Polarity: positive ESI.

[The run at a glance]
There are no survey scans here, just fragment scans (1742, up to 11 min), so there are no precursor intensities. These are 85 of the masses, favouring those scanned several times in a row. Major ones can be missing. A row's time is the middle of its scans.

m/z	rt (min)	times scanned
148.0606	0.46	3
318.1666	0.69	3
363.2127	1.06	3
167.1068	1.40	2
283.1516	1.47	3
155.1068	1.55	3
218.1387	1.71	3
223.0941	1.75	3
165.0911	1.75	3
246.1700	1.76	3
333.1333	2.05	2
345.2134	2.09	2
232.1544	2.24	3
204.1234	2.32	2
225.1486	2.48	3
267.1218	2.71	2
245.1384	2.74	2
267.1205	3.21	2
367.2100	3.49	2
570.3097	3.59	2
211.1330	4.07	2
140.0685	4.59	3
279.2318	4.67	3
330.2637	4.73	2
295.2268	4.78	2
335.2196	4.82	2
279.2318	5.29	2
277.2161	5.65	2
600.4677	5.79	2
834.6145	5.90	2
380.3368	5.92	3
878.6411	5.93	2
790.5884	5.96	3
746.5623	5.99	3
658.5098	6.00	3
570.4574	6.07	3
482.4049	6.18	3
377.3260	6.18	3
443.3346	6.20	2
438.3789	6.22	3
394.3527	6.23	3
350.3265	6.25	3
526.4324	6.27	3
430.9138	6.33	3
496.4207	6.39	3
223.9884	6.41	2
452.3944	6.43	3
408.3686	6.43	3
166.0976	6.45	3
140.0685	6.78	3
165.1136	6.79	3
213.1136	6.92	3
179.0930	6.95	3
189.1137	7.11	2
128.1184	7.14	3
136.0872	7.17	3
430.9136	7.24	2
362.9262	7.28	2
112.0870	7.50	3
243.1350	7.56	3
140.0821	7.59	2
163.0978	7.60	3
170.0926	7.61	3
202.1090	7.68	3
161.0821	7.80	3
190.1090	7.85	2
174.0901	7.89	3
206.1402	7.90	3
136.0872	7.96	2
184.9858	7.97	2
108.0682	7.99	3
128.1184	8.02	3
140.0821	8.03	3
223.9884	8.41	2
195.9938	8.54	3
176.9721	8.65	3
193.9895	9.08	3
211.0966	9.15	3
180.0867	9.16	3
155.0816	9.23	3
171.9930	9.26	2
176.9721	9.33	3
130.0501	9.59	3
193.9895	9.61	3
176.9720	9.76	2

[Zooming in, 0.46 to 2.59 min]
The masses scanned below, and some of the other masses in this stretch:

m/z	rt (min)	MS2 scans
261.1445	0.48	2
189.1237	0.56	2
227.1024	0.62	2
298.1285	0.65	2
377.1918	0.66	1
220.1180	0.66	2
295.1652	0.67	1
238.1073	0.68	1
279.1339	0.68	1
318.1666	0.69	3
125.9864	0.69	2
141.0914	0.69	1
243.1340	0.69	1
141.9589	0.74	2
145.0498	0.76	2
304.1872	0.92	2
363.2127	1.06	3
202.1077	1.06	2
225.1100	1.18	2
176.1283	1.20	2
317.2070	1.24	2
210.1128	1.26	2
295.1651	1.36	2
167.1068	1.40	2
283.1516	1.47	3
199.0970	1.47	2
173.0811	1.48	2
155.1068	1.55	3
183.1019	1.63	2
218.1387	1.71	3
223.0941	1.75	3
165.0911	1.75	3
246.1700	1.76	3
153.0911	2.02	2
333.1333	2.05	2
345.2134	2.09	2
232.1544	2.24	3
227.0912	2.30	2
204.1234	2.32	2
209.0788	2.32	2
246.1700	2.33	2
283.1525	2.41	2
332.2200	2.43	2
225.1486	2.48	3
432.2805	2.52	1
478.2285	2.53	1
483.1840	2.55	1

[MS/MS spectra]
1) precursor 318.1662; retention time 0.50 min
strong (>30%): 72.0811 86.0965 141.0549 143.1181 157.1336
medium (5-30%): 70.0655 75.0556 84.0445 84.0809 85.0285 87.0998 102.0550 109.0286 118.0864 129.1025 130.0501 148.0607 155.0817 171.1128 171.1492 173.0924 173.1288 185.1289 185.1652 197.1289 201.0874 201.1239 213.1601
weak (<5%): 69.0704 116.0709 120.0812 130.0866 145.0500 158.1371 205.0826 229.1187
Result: Ion C13H24N3O6+, likely [M+H]+ of C13H23N3O6; structure open. Class: Polypeptides.
Peaks: 213.1601: C11H21N2O2+; 201.1239: C9H17N2O3+; 201.0874: C8H13N2O4+; 197.1289: C10H17N2O2+; 185.1652: C10H21N2O+; 185.1289: C9H17N2O2+; 173.1288: C8H17N2O2+; 173.0924: C7H13N2O3+; 171.1492: C9H19N2O+; 171.1128: C8H15N2O2+; 157.1336: C8H17N2O+; 155.0817: C7H11N2O2+; 148.0607: C5H10NO4+; 143.1181: C7H15N2O+; 141.0549: C7H9O3+; 130.0866: C6H12NO2+; 130.0501: C5H8NO3+; 129.1025: C6H13N2O+; 120.0812: C8H10N+; 118.0864: C5H12NO2+; 109.0286: C6H5O2+; 102.0550: C4H8NO2+; 86.0965: C5H12N+; 85.0285: C4H5O2+; 84.0809: C5H10N+; 84.0445: C4H6NO+; 75.0556: C2H7N2O+; 72.0811: C4H10N+; 70.0655: C4H8N+

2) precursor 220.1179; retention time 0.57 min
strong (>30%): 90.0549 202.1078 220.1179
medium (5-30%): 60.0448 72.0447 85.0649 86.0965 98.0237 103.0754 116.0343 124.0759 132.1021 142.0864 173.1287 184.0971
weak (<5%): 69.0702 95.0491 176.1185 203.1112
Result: Putatively pantothenic acid (C9H17NO5, [M+H]+): CC(C)(CO)C(O)C(=O)NCCC(=O)O. Belongs to Organic oxygen compounds > Organooxygen compounds.
Peaks: 220.1179: precursor; 202.1078: C9H16NO4+ (loss of H2O); 184.0971: C9H14NO3+ (loss of 2 H2O); 142.0864: C7H12NO2+ (loss of C2H6O3); 124.0759: C7H10NO+; 116.0343: C4H6NO3+ (piece *C(=O)NCCC(=O)O); 103.0754: C5H11O2+ (piece *C(O)C(C)(C)CO); 98.0237: C4H4NO2+; 95.0491: C6H7O+; 90.0549: C3H8NO2+; 86.0965: C5H12N+; 85.0649: C5H9O+; 72.0447: C3H6NO+; 69.0702: C5H9+

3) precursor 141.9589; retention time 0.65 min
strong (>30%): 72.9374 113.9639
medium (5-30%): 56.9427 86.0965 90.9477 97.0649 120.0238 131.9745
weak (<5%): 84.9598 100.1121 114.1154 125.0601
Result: Reads as inorganic or metal-containing ion.

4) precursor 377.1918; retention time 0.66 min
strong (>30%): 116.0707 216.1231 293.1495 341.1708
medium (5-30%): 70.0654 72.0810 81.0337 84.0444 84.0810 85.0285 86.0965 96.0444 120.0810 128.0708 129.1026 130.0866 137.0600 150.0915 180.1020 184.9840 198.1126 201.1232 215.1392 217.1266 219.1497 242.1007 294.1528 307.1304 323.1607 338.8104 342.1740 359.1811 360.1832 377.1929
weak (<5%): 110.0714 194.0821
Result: Ion C16H29N2O8+, likely [M+H]+ of C16H28N2O8; structure open. Class: Carboxylic acids and derivatives.
Possible structures for C16H28N2O8 [M+H]+ (probability): 0.09 CC(C)C(NCC(=O)C(O)C(O)C(O)CO)C(=O)N1CCCC1C(=O)O (in silico); 0.05 CC(C)C(NCC1(O)OC(CO)C(O)C1O)C(=O)N1CCCC1C(=O)O (in silico); 0.86 not listed
Peaks: 377.1929: precursor; 359.1811: C16H27N2O7+ (loss of H2O); 341.1708: C16H25N2O6+ (loss of 2 H2O); 323.1607: C16H23N2O5+ (loss of 3 H2O); 293.1495: C15H21N2O4+; 219.1497: C13H19N2O+; 216.1231: C10H18NO4+; 215.1392: C10H19N2O3+; 201.1232: C9H17N2O3+; 198.1126: C10H16NO3+; 194.0821: C10H12NO3+; 180.1020: C10H14NO2+; 150.0915: C9H12NO+; 137.0600: C8H9O2+; 130.0866: C6H12NO2+; 129.1026: C6H13N2O+; 128.0708: C6H10NO2+; 120.0810: C8H10N+; 116.0707: C5H10NO2+; 96.0444: C5H6NO+; 86.0965: C5H12N+; 85.0285: C4H5O2+; 84.0810: C5H10N+; 84.0444: C4H6NO+; 81.0337: C5H5O+; 72.0810: C4H10N+; 70.0654: C4H8N+

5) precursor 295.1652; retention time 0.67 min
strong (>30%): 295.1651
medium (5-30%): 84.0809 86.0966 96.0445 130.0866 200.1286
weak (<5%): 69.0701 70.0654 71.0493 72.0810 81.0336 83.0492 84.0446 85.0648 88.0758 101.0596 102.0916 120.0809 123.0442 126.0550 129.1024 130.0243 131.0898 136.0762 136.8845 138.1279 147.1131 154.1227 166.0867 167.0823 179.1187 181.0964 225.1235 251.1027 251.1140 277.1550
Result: Composition C15H23N2O4+; not identified further. Class: Carboxylic acids and derivatives.
Possible structures for C15H23N2O4 [M]+ (probability): 0.13 CC(C)C(NC(=O)CCCC[n+]1cccc(O)c1)C(=O)O (in silico); 0.87 not listed
Peaks: 295.1651: precursor; 277.1550: C15H21N2O3+ (loss of H2O); 251.1027: C12H15N2O4+ (loss of C3H8); 225.1235: C11H17N2O3+ (loss of C4H6O); 200.1286: C10H18NO3+ (loss of C5H5NO); 166.0867: C9H12NO2+; 154.1227: C9H16NO+; 138.1279: C9H16N+; 130.0866: C6H12NO2+; 129.1024: C6H13N2O+; 126.0550: C6H8NO2+; 123.0442: C7H7O2+; 120.0809: C8H10N+; 102.0916: C5H12NO+; 101.0596: C5H9O2+; 96.0445: C5H6NO+; 88.0758: C4H10NO+; 86.0966: C5H12N+; 85.0648: C5H9O+; 84.0809: C5H10N+; 84.0446: C4H6NO+; 81.0336: C5H5O+; 72.0810: C4H10N+; 71.0493: C4H7O+; 70.0654: C4H8N+; 69.0701: C5H9+

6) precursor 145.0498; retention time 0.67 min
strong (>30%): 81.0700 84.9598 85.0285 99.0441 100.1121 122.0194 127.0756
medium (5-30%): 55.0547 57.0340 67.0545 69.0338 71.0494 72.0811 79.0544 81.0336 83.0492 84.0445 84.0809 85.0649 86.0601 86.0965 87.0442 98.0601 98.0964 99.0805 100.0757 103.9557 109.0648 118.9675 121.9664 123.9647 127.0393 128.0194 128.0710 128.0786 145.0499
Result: Best ion formula, uncertain: C6H9O4+.

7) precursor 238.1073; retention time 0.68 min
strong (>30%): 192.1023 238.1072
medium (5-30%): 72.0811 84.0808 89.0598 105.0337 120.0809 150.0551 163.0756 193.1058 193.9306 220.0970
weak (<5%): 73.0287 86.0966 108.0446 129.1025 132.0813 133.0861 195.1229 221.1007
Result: Ion C12H16NO4+, likely [M+H]+ of C12H15NO4; structure open. Class: Carboxylic acids and derivatives.
Peaks: 238.1072: precursor; 220.0970: C12H14NO3+ (loss of H2O); 192.1023: C11H14NO2+ (loss of CH2O2); 163.0756: C10H11O2+ (loss of C2H5NO2); 150.0551: C8H8NO2+ (loss of C4H8O2); 132.0813: C9H10N+; 120.0809: C8H10N+; 105.0337: C7H5O+; 89.0598: C4H9O2+; 86.0966: C5H12N+; 84.0808: C5H10N+; 73.0287: C3H5O2+; 72.0811: C4H10N+

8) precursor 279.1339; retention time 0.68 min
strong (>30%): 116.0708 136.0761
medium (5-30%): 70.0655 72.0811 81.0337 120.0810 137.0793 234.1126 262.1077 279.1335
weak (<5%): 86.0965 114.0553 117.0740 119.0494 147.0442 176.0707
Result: tyrosyl-proline, C14H18N2O4, [M+H]+, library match (level 2). SMILES c1cc(CC(N)C(=O)N2CCCC2C(=O)O)ccc1O. Compound class: Organic acids and derivatives > Carboxylic acids and derivatives.
Peaks: 279.1335: precursor; 262.1077: C14H16NO4+ (loss of NH3); 234.1126: C13H16NO3+ (loss of CH3NO); 176.0707: C10H10NO2+; 147.0442: C9H7O2+; 136.0761: C8H10NO+ tyrosine immonium; 120.0810: C8H10N+ phenylalanine immonium; 119.0494: C8H7O+; 116.0708: C5H10NO2+ (piece *N1CCCC1C(=O)O); 114.0553: C5H8NO2+ (piece *N1CCCC1C(=O)O); 86.0965: C5H12N+; 72.0811: C4H10N+; 70.0655: C4H8N+ pyrrolinium (proline/pyrrolidine immonium)

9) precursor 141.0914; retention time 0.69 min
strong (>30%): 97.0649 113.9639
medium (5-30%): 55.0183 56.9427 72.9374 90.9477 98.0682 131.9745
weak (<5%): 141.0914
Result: Composition C8H13O2+; not identified further.
Possible structures for C8H12O2 [M+H]+ (probability): 0.23 ethenyl hex-2-enoate, C=COC(=O)C=CCCC; 0.07 6-ethenoxyhex-1-en-3-one, C=COCCCC(=O)C=C; 0.05 CCCC=CC(=O)CC=O (in silico); 0.04 5-oxooct-6-enal, CC=CC(=O)CCCC=O; 0.04 ethenyl 4-methylpent-2-enoate, C=COC(=O)C=CC(C)C; 0.57 not listed
Peaks: 141.0914: precursor; 97.0649: C6H9O+ (loss of C2H4O); 55.0183: C3H3O+ (loss of C5H10O)

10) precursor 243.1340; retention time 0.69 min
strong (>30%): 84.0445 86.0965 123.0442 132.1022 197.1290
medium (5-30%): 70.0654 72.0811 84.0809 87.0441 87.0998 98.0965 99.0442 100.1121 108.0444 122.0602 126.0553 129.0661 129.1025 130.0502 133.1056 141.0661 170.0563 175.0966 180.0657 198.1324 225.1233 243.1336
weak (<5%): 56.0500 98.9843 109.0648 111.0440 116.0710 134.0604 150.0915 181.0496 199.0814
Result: Composition C11H19N2O4+; not identified further. Class: Carboxylic acids and derivatives.
Peaks: 243.1336: precursor; 225.1233: C11H17N2O3+ (loss of H2O); 197.1290: C10H17N2O2+ (loss of CH2O2); 180.0657: C9H10NO3+; 175.0966: C8H15O4+ (loss of C3H4N2); 150.0915: C9H12NO+ (loss of C2H7NO3); 141.0661: C6H9N2O2+; 132.1022: C6H14NO2+; 130.0502: C5H8NO3+; 129.1025: C6H13N2O+; 129.0661: C5H9N2O2+; 126.0553: C6H8NO2+; 123.0442: C7H7O2+; 122.0602: C7H8NO+; 108.0444: C6H6NO+; 100.1121: C6H14N+; 99.0442: C5H7O2+; 98.0965: C6H12N+; 87.0441: C4H7O2+; 86.0965: C5H12N+; 84.0809: C5H10N+; 84.0445: C4H6NO+; 72.0811: C4H10N+; 70.0654: C4H8N+

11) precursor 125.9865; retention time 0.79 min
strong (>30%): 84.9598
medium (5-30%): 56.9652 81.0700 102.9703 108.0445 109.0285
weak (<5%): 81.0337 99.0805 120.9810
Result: Likely calcium adduct ion: CaC3H4NO2+.

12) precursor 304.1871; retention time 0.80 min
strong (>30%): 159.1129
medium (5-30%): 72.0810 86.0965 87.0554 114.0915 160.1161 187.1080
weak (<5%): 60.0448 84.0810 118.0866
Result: Tentatively Ser-Val-Val, CC(C)C(NC(=O)C(NC(=O)C(N)CO)C(C)C)C(=O)O or a related isomer (C13H25N3O5, [M+H]+). Class: Polypeptides.
Peaks: 187.1080: C8H15N2O3+; 159.1129: C7H15N2O2+; 114.0915: C6H12NO+; 87.0554: C3H7N2O+; 86.0965: C5H12N+; 72.0810: C4H10N+; 60.0448: C2H6NO+

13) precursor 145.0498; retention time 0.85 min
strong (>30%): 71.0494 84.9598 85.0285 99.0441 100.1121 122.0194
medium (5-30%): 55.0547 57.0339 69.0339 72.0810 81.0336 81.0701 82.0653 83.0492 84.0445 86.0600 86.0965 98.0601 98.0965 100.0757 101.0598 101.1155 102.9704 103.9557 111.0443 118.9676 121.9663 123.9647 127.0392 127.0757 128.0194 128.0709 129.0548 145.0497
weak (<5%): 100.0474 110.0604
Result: Neutral losses: H2O to 127.0392, CH2O2 to 99.0441, C2H4O2 to 85.0285, C2H2O3 to 71.0494. Fragments with one fitting formula: 129.0548 C6H9O3+, 127.0392 C6H7O3+, 111.0443 C6H7O2+, 101.0598 C5H9O2+, 99.0441 C5H7O2+, 85.0285 C4H5O2+, 84.0445 C4H6NO+, 83.0492 C5H7O+, 82.0653 C5H8N+, 81.0336 C5H5O+, 71.0494 C4H7O+, 69.0339 C4H5O+, 57.0339 C3H5O+, 55.0547 C4H7+. Formula: undetermined. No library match.

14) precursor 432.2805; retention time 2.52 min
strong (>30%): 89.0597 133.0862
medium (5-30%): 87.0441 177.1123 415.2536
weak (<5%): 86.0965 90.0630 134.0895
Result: [M+NH4]+ of C18H38O10, probably Nonaethylene glycol, OCCOCCOCCOCCOCCOCCOCCOCCOCCO. Class: Organooxygen compounds.
Possible structures for C18H38O10 [M+NH4]+ (probability): 0.87 Nonaethylene glycol, OCCOCCOCCOCCOCCOCCOCCOCCOCCO; 0.13 not listed
Peaks: 415.2536: C18H39O10+ (loss of NH3); 177.1123: C8H17O4+ (piece *CCOCCOCCOCCO); 133.0862: C6H13O3+ (piece *CCOCCOCCO); 89.0597: C4H9O2+ (piece *CCOCCO); 87.0441: C4H7O2+

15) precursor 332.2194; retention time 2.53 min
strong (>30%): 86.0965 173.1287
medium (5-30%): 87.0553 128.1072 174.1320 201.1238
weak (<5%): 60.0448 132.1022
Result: Ion C15H30N3O5+, likely [M+H]+ of C15H29N3O5; structure open. Class: Carboxylic acids and derivatives.
Possible structures for C15H29N3O5 [M+H]+ (probability): 0.16 Ser-Ile-Ile, CCC(C)C(NC(=O)C(NC(=O)C(N)CO)C(C)CC)C(=O)O; 0.10 Ser-Ile-Leu, CCC(C)C(NC(=O)C(N)CO)C(=O)NC(CC(C)C)C(=O)O; 0.04 Ser-Leu-Leu, CC(C)CC(NC(=O)C(CC(C)C)NC(=O)C(N)CO)C(=O)O; 0.04 Ser-Leu-Ile, CCC(C)C(NC(=O)C(CC(C)C)NC(=O)C(N)CO)C(=O)O; 0.66 not listed
Peaks: 201.1238: C9H17N2O3+; 173.1287: C8H17N2O2+; 132.1022: C6H14NO2+; 128.1072: C7H14NO+; 87.0553: C3H7N2O+; 86.0965: C5H12N+; 60.0448: C2H6NO+

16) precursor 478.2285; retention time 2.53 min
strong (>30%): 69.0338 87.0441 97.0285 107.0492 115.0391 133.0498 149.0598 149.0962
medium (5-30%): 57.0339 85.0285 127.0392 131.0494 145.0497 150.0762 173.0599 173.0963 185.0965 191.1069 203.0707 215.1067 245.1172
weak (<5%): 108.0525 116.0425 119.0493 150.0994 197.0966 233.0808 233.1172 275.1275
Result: C21H32O11, [M+NH4]+, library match (level 2). SMILES CC(CCc1ccc(O)cc1)OC1OC(COC2OCC(O)(CO)C2O)C(O)C(O)C1O Stereochemistry is not determined. Compound class: Lipids and lipid-like molecules / Fatty Acyls.
Peaks: 245.1172: C15H17O3+; 233.1172: C14H17O3+; 233.0808: C13H13O4+; 215.1067: C14H15O2+; 203.0707: C12H11O3+; 197.0966: C14H13O+; 191.1069: C12H15O2+; 185.0965: C13H13O+; 173.0963: C12H13O+; 173.0599: C11H9O2+; 150.0762: C5H12NO4+; 149.0962: C10H13O+; 149.0598: C9H9O2+; 145.0497: C6H9O4+; 133.0498: C5H9O4+; 131.0494: C9H7O+; 127.0392: C6H7O3+; 119.0493: C8H7O+; 115.0391: C5H7O3+; 107.0492: C7H7O+; 97.0285: C5H5O2+; 87.0441: C4H7O2+; 85.0285: C4H5O2+; 69.0338: C4H5O+; 57.0339: C3H5O+

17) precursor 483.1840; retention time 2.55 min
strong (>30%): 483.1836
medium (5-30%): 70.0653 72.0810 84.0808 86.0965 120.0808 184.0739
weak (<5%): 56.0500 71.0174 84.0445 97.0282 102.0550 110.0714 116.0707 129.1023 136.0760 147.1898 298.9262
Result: Comes out with scan 16, and the two masses fit one molecule, C21H32O11, as [M+NH4]+ there and [M+Na]+ here. Without that clue: Fragments with one fitting formula: 136.0760 C8H10NO+, 129.1023 C6H13N2O+, 120.0808 C8H10N+, 116.0707 C5H10NO2+, 110.0714 C5H8N3+, 102.0550 C4H8NO2+, 97.0282 C5H5O2+, 86.0965 C5H12N+, 84.0808 C5H10N+, 84.0445 C4H6NO+, 72.0810 C4H10N+, 70.0653 C4H8N+, 56.0500 C3H6N+. Often a marker: 136.0760 (tyrosine immonium), 120.0808 (phenylalanine immonium), 110.0714 (histidine immonium); isomers are possible. Formula: undetermined. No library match.

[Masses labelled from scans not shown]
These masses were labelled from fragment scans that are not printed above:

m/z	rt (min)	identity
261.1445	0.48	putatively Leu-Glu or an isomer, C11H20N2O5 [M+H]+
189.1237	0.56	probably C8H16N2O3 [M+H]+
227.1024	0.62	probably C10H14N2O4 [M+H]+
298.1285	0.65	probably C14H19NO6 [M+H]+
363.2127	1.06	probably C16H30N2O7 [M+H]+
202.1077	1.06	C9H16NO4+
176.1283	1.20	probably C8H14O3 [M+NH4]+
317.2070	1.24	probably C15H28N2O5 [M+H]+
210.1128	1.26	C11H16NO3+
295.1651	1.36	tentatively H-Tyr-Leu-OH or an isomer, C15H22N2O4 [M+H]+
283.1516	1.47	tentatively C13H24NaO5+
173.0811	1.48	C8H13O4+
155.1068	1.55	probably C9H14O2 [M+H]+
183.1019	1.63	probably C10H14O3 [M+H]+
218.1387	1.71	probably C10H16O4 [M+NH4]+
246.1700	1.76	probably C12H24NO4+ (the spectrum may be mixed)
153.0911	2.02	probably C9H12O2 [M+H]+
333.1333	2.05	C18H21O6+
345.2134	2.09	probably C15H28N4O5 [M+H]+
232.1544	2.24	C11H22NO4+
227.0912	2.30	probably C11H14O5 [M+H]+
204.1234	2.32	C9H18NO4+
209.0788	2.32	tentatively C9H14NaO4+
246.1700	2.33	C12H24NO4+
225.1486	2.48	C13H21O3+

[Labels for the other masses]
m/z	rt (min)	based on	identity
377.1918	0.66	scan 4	probably C16H28N2O8 [M+H]+
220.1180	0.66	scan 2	putatively pantothenic acid, C9H17NO5 [M+H]+
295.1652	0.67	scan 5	C15H23N2O4+
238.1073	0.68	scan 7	probably C12H15NO4 [M+H]+
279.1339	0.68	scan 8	putatively tyrosyl-proline, C14H18N2O4 [M+H]+
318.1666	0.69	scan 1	probably C13H23N3O6 [M+H]+
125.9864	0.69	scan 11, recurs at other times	probably a calcium adduct ion (perhaps background, or a peak's tail)
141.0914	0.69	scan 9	C8H13O2+
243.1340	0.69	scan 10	C11H19N2O4+
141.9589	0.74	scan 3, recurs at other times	probably an inorganic or metal-containing ion (perhaps background, or a peak's tail)
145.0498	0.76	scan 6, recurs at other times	tentatively C6H9O4+ (perhaps background, or a peak's tail)
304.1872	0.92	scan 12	tentatively Ser-Val-Val or an isomer, C13H25N3O5 [M+H]+
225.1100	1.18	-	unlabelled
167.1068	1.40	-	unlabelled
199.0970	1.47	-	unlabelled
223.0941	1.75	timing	probably [M+Na]+ of the molecule that gives 218.1387 (C10H16O4)
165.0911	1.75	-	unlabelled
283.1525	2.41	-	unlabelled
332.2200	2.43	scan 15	probably C15H29N3O5 [M+H]+
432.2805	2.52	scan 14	likely Nonaethylene glycol, C18H38O10 [M+NH4]+, usually a lab contaminant
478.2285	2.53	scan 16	putatively CC(CCc1ccc(O)cc1)OC1OC(COC2OCC(O)(CO)C2O)C(O)C(O)C1O or an isomer, C21H32O11 [M+NH4]+
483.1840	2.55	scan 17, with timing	probably [M+Na]+ of the molecule that gives 478.2285 (C21H32O11)

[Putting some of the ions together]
- At 1.71 min, 2 masses probably come from one molecule, C10H16O4: 218.1387 [M+NH4]+ and 223.0941 [M+Na]+.
- At 2.53 min, 2 masses probably come from one molecule, putatively CC(CCc1ccc(O)cc1)OC1OC(COC2OCC(O)(CO)C2O)C(O)C(O)C1O or an isomer (C21H32O11): 478.2285 [M+NH4]+ and 483.1840 [M+Na]+.